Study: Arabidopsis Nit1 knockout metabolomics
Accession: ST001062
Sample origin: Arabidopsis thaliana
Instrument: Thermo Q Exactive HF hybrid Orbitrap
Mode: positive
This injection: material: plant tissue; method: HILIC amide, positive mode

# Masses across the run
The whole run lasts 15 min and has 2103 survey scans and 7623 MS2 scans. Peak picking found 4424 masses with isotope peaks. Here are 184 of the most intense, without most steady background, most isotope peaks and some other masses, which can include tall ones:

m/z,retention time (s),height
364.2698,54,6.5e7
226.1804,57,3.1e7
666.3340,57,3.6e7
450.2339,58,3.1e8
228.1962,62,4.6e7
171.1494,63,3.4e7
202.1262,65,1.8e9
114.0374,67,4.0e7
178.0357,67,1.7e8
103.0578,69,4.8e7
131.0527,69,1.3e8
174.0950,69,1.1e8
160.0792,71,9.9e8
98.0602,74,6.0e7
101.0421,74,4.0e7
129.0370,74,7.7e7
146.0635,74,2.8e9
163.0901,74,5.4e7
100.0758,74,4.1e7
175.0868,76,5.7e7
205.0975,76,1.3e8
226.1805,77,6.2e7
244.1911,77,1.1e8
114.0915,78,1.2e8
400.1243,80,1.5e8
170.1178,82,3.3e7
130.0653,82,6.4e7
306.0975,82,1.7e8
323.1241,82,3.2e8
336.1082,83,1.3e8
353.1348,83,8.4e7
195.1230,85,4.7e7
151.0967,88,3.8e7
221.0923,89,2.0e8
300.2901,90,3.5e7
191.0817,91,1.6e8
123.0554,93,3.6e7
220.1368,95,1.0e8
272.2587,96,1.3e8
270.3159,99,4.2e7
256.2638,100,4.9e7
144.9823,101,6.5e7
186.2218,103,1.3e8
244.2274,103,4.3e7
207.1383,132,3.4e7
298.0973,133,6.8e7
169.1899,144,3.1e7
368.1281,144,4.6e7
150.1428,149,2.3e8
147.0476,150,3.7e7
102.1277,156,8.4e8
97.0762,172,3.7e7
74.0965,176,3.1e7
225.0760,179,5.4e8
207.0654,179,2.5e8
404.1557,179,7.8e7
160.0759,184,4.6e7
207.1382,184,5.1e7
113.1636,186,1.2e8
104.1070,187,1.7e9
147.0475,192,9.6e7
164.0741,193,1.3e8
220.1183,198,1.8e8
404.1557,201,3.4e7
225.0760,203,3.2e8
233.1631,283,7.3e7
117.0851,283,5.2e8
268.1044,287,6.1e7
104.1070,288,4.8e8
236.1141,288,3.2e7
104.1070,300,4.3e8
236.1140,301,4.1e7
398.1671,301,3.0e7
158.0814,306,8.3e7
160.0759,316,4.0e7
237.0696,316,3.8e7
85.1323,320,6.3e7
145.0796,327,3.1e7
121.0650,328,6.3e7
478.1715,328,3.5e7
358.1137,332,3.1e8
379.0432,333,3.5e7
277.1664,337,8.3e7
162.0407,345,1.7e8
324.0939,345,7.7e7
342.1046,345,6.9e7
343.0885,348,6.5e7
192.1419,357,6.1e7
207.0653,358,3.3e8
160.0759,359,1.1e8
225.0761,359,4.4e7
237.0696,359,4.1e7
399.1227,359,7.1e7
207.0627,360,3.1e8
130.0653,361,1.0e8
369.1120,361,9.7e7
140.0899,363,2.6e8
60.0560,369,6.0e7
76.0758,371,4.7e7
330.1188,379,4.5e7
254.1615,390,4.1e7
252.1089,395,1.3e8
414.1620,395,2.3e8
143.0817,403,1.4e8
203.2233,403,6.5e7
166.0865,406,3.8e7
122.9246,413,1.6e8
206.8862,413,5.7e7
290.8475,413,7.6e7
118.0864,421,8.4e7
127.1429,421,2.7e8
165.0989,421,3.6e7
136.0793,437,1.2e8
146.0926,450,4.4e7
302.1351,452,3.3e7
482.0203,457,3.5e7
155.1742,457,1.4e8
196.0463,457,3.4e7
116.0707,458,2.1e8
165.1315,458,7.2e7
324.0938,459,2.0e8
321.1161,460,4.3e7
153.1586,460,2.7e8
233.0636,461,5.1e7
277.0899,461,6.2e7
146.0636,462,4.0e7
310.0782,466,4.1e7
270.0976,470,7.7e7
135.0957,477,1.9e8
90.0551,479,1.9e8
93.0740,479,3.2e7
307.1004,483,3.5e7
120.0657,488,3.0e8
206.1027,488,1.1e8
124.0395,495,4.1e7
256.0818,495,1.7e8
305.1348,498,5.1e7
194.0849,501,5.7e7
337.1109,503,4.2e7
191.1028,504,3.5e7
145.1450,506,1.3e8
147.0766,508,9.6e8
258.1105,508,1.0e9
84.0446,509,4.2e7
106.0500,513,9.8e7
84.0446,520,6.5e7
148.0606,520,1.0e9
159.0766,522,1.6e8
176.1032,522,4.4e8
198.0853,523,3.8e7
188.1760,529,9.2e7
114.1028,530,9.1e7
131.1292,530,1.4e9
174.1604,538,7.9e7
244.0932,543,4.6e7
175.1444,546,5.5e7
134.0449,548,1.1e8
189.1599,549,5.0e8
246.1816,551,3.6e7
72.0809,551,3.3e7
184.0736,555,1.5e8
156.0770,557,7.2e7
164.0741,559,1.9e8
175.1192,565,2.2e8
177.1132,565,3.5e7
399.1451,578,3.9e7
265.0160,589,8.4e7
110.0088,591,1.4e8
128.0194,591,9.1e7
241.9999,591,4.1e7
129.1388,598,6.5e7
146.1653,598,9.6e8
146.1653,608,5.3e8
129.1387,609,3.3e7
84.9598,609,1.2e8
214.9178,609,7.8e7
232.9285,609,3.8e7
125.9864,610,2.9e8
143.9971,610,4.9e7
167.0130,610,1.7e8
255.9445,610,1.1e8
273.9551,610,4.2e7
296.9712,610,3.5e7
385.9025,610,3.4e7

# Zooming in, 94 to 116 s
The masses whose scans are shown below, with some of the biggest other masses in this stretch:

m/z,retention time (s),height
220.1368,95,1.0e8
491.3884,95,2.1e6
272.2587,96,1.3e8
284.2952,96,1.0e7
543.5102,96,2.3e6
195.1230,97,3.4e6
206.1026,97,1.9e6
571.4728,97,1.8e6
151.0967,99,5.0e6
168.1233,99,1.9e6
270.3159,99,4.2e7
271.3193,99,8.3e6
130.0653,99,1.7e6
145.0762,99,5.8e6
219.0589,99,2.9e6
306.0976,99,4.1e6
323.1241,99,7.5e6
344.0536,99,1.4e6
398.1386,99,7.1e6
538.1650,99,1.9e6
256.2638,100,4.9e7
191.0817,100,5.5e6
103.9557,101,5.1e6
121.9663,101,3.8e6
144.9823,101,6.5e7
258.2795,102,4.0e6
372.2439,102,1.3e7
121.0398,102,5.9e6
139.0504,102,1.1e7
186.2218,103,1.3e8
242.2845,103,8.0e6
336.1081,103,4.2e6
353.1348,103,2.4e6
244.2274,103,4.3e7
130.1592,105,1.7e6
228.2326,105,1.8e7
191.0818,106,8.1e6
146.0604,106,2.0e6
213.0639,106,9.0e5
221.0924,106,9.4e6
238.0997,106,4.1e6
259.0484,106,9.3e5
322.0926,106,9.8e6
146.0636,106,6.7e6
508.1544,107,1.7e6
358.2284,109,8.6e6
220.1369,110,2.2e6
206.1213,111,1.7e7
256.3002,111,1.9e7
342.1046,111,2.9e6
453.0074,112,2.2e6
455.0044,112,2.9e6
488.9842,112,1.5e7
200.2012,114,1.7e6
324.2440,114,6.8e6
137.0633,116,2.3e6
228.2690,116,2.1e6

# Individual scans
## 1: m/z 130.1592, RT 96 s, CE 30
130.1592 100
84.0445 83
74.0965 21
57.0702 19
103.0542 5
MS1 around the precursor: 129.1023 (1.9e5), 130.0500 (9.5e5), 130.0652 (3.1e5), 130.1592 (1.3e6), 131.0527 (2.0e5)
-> Composition C8H20N+; not identified further. The spectrum may be mixed.

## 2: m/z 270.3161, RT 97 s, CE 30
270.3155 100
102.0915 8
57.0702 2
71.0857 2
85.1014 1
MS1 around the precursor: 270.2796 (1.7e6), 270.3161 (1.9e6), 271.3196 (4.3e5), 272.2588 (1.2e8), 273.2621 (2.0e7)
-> Composition C18H40N+; not identified further.

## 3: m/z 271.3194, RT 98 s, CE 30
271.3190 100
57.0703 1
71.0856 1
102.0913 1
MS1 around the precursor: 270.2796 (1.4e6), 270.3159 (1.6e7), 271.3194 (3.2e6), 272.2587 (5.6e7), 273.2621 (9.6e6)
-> Composition C18H40N+; not identified further. Likely class: Organonitrogen compounds. The selected precursor is its M+1 isotope peak.

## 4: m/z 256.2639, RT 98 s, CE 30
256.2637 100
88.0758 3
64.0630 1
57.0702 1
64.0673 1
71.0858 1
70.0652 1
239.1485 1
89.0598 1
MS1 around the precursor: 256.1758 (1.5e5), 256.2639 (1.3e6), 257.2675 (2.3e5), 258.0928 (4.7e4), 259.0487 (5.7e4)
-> Likely formula C16H33NO ([M+H]+, ion C16H34NO+).
Peaks:
  256.2637 = precursor
  88.0758 = C4H10NO+ (loss of C12H24)
  71.0858 = C5H11+ (loss of C11H23NO)
  70.0652 = C4H8N+ (loss of C12H26O)
  57.0702 = C4H9+ (loss of C12H25NO)
Possible structures for C16H33NO [M+H]+ (probability):
  4-Dodecylmorpholine, CCCCCCCCCCCCN1CCOCC1, p=24%
  not listed, p=76%

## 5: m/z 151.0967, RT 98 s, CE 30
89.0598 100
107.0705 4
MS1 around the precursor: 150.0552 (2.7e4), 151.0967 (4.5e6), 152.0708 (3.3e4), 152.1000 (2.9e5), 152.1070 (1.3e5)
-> [M+H]+ of C6H14O4, probably Triethylene glycol, OCCOCCOCCO.
Peaks:
  89.0598 = C4H9O2+ from *CCOCCO
Possible structures for C6H14O4 [M+H]+ (probability):
  Triethylene glycol, OCCOCCOCCO, p=73%
  not listed, p=27%

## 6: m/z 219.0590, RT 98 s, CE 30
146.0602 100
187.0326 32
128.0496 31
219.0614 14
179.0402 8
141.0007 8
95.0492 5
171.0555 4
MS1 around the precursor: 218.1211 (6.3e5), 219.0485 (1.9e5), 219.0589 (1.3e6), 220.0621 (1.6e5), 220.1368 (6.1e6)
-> Composition C11H11N2OS+; not identified further.
Peaks:
  219.0614 = precursor
  187.0326 = C10H7N2S+ (loss of CH4O)
  171.0555 = C10H7N2O+ (loss of CH4S)
  146.0602 = C9H8NO+ (loss of C2H3NS)
  128.0496 = C9H6N+ (loss of C2H5NOS)
  95.0492 = C6H7O+ (loss of C5H4N2S)

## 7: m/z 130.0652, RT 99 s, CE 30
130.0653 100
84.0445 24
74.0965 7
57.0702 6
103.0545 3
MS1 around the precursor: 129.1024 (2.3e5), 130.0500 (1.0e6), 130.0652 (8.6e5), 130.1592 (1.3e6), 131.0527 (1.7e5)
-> Best ion formula, uncertain: C9H8N+. The spectrum may be mixed.

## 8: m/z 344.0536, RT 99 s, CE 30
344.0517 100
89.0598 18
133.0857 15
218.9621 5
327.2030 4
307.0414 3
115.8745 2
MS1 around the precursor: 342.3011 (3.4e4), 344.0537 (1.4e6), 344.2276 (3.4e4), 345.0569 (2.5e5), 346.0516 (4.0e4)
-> Best ion formula, uncertain: C15H15KNO6+. This ion alone may not settle the call.

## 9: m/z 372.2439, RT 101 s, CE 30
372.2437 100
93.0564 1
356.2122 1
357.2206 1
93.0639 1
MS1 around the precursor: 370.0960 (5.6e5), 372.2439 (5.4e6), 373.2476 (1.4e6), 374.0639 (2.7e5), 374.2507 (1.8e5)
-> Best ion formula, uncertain: C25H30N3+.

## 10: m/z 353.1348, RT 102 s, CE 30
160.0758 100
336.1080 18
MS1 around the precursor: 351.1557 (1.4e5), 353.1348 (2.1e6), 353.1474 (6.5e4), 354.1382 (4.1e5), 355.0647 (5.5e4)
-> Tentatively Serotonin glucuronide, NCCc1c[nH]c2ccc(OC3OC(C(=O)O)C(O)C(O)C3O)cc12 or a related isomer (C16H20N2O7, [M+H]+).
Peaks:
  336.1080 = C16H18NO7+ (loss of NH3)
  160.0758 = C10H10NO+ (loss of C6H11NO6)
Possible structures for C16H20N2O7 [M+H]+ (probability):
  Serotonin glucuronide, NCCc1c[nH]c2ccc(OC3OC(C(=O)O)C(O)C(O)C3O)cc12, p=22%
  not listed, p=78%

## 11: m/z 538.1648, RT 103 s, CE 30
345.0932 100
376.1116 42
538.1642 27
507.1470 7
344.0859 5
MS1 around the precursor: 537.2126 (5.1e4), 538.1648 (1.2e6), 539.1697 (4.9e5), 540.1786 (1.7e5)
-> Losses from the precursor: C6H10O5 to 376.1116. Tentative formulas, best first: C27H28N3O7S+, score 0.13.

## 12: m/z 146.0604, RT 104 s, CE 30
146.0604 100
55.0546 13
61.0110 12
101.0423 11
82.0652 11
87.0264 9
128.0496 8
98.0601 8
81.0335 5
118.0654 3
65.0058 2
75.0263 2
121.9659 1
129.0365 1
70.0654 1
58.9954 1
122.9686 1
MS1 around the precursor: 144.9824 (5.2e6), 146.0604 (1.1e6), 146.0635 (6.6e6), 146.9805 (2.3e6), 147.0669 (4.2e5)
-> Best ion formula, uncertain: C9H8NO+. The spectrum may be mixed.

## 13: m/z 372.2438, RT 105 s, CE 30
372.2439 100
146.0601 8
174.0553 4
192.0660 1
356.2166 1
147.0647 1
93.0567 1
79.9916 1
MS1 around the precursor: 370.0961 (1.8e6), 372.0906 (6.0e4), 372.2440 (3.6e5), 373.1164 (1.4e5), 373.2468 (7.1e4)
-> Best ion formula, uncertain: C25H30N3+. A better scan would help confirm this.

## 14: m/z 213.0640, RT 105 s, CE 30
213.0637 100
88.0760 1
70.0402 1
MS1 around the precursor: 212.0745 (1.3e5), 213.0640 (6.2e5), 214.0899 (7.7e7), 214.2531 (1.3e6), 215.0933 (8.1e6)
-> Composition C10H10N2NaO2+; not identified further. This ion alone may not settle the call.

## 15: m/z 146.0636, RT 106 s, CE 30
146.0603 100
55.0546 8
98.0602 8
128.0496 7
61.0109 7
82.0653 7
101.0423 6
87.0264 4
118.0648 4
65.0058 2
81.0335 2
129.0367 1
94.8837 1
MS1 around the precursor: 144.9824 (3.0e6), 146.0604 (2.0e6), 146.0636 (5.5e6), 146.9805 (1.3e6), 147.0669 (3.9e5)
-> Losses from the precursor: NH3 to 129.0367, CH3NO to 101.0423, CH4S to 98.0602. Fragments with one fitting formula: 98.0602 C5H8NO+, 82.0653 C5H8N+, 55.0546 C4H7+.

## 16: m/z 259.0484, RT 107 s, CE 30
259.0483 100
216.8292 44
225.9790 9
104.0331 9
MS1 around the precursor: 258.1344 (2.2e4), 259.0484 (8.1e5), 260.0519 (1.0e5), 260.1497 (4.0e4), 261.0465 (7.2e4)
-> Composition C11H12KN2O3+; not identified further. This ion alone may not settle the call.

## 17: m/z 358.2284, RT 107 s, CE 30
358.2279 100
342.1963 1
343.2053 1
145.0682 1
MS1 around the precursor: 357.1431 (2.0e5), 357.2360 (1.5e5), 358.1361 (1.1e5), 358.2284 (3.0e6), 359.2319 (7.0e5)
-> Best ion formula, uncertain: C24H28N3+.
Peaks:
  358.2279 = precursor
  343.2053 = C23H25N3+•
  342.1963 = C23H24N3+ (loss of CH4)

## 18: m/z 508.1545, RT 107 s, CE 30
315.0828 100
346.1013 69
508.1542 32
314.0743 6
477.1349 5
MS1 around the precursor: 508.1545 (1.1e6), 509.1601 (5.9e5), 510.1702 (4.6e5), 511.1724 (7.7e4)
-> Losses from the precursor: C6H10O5 to 346.1013. Tentative formulas, best first: C26H26N3O6S+, score 0.40.

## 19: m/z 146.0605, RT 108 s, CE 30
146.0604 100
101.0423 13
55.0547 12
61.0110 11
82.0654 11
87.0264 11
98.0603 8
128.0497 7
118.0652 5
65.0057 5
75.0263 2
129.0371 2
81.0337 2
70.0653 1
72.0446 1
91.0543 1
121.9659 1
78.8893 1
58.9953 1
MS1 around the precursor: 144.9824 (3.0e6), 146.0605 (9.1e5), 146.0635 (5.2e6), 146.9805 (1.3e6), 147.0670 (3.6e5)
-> Best ion formula, uncertain: C9H8NO+. The spectrum may be mixed.

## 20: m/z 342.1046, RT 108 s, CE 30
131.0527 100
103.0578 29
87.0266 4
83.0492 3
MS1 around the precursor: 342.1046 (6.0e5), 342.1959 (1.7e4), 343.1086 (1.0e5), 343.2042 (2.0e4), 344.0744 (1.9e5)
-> Tentative formulas, best first: C12H24NO6S2+, score 0.55. If right, neutral C12H23NO6S2, [M+H]+. Under C12H24NO6S2+: peaks explained: 131.0527 C6H11OS+, 103.0578 C5H11S+, 87.0266 C4H7S+.

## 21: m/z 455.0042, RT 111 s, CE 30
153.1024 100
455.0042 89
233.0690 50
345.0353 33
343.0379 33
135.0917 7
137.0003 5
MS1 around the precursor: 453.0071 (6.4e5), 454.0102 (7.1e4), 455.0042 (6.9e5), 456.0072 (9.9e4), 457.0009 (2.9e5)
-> Fragments with one fitting formula: 153.1024 C8H13N2O+, 135.0917 C8H11N2+.

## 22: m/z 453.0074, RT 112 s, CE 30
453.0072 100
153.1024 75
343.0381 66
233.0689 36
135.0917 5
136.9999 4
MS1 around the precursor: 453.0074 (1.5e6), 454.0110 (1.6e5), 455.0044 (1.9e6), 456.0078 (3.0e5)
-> Fragments with one fitting formula: 153.1024 C8H13N2O+, 135.0917 C8H11N2+.

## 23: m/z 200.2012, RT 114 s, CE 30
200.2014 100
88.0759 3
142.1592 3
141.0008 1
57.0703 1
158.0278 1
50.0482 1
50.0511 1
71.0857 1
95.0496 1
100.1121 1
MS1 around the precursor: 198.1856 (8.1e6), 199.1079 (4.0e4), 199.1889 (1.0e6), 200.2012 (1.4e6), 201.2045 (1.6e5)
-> Likely formula C12H25NO ([M+H]+, ion C12H26NO+).
Peaks:
  200.2014 = precursor
  142.1592 = C9H20N+ (loss of C3H6O)
  100.1121 = C6H14N+ (loss of C6H12O)
  88.0759 = C4H10NO+ (loss of C8H16)
  71.0857 = C5H11+ (loss of C7H15NO)
  57.0703 = C4H9+ (loss of C8H17NO)

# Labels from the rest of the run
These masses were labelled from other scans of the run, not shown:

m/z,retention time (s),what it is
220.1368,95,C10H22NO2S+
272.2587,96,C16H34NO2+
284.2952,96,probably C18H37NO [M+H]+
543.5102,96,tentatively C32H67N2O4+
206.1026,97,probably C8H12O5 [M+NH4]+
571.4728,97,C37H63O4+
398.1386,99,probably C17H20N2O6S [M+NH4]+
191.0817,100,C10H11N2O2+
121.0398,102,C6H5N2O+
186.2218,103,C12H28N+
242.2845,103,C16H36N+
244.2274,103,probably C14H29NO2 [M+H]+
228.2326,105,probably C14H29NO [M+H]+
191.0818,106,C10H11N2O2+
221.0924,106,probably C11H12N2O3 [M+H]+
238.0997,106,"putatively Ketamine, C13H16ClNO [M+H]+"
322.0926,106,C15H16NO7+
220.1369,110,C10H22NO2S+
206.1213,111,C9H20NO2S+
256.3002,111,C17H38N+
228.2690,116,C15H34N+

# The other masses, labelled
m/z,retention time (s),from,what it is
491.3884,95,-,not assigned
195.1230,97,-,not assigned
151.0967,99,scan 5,"likely Triethylene glycol, C6H14O4 [M+H]+, usually a lab contaminant"
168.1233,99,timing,"probably [M+NH4]+ of the molecule that gives 151.0967 (likely Triethylene glycol), usually a lab contaminant"
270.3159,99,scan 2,probably C18H40N+
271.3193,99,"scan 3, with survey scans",probably an isotope peak of 270.3159
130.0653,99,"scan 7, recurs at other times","tentatively C9H8N+ (the spectrum may be mixed) (perhaps background, or a peak's tail)"
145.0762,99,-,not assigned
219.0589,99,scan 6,C11H11N2OS+
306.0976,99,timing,probably [M+H]+ of the molecule that gives 344.0536 (tentatively C15H15NO6)
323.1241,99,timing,probably [M+NH4]+ of the molecule that gives 344.0536 (tentatively C15H15NO6)
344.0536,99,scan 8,"tentatively C15H15KNO6+, which with 306.0976 and 323.1241 fits [M+K]+ of C15H15NO6"
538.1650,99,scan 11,not assigned
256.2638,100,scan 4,probably C16H33NO [M+H]+
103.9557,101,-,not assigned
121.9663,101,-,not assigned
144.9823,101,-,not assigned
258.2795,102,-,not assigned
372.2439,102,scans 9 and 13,tentatively C25H30N3+
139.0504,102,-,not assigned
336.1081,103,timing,probably [M+H-NH3]+ of the molecule that gives 353.1348 (tentatively Serotonin glucuronide or an isomer)
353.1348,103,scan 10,"tentatively Serotonin glucuronide or an isomer, C16H20N2O7 [M+H]+"
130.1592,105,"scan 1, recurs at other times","probably C8H20N+ (the spectrum may be mixed) (perhaps background, or a peak's tail)"
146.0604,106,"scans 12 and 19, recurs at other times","tentatively C9H8NO+ (the spectrum may be mixed) (perhaps background, or a peak's tail)"
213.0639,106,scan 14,probably C10H10N2NaO2+
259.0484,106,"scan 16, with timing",probably [M+K]+ of the molecule that gives 221.0924 (C11H12N2O3)
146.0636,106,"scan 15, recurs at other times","not assigned (perhaps background, or a peak's tail)"
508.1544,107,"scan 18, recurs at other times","not assigned (perhaps background, or a peak's tail)"
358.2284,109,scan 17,tentatively C24H28N3+
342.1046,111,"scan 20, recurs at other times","not assigned (perhaps background, or a peak's tail)"
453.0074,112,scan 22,not assigned
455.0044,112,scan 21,not assigned
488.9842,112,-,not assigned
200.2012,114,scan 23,probably C12H25NO [M+H]+
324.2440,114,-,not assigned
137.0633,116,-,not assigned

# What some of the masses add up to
- At 99 s, 2 masses probably come from one molecule, likely Triethylene glycol (C6H14O4), usually a lab contaminant: 151.0967 [M+H]+ and 168.1233 [M+NH4]+.
- At 99 s, 3 masses probably come from one molecule, C15H15NO6: 344.0536 [M+K]+, 306.0976 [M+H]+ and 323.1241 [M+NH4]+.
- At 103 s, 2 masses probably come from one molecule, tentatively Serotonin glucuronide or an isomer (C16H20N2O7): 353.1348 [M+H]+ and 336.1081 [M+H-NH3]+.
- At 106 s, 2 masses probably come from one molecule, C11H12N2O3: 221.0924 [M+H]+ and 259.0484 [M+K]+.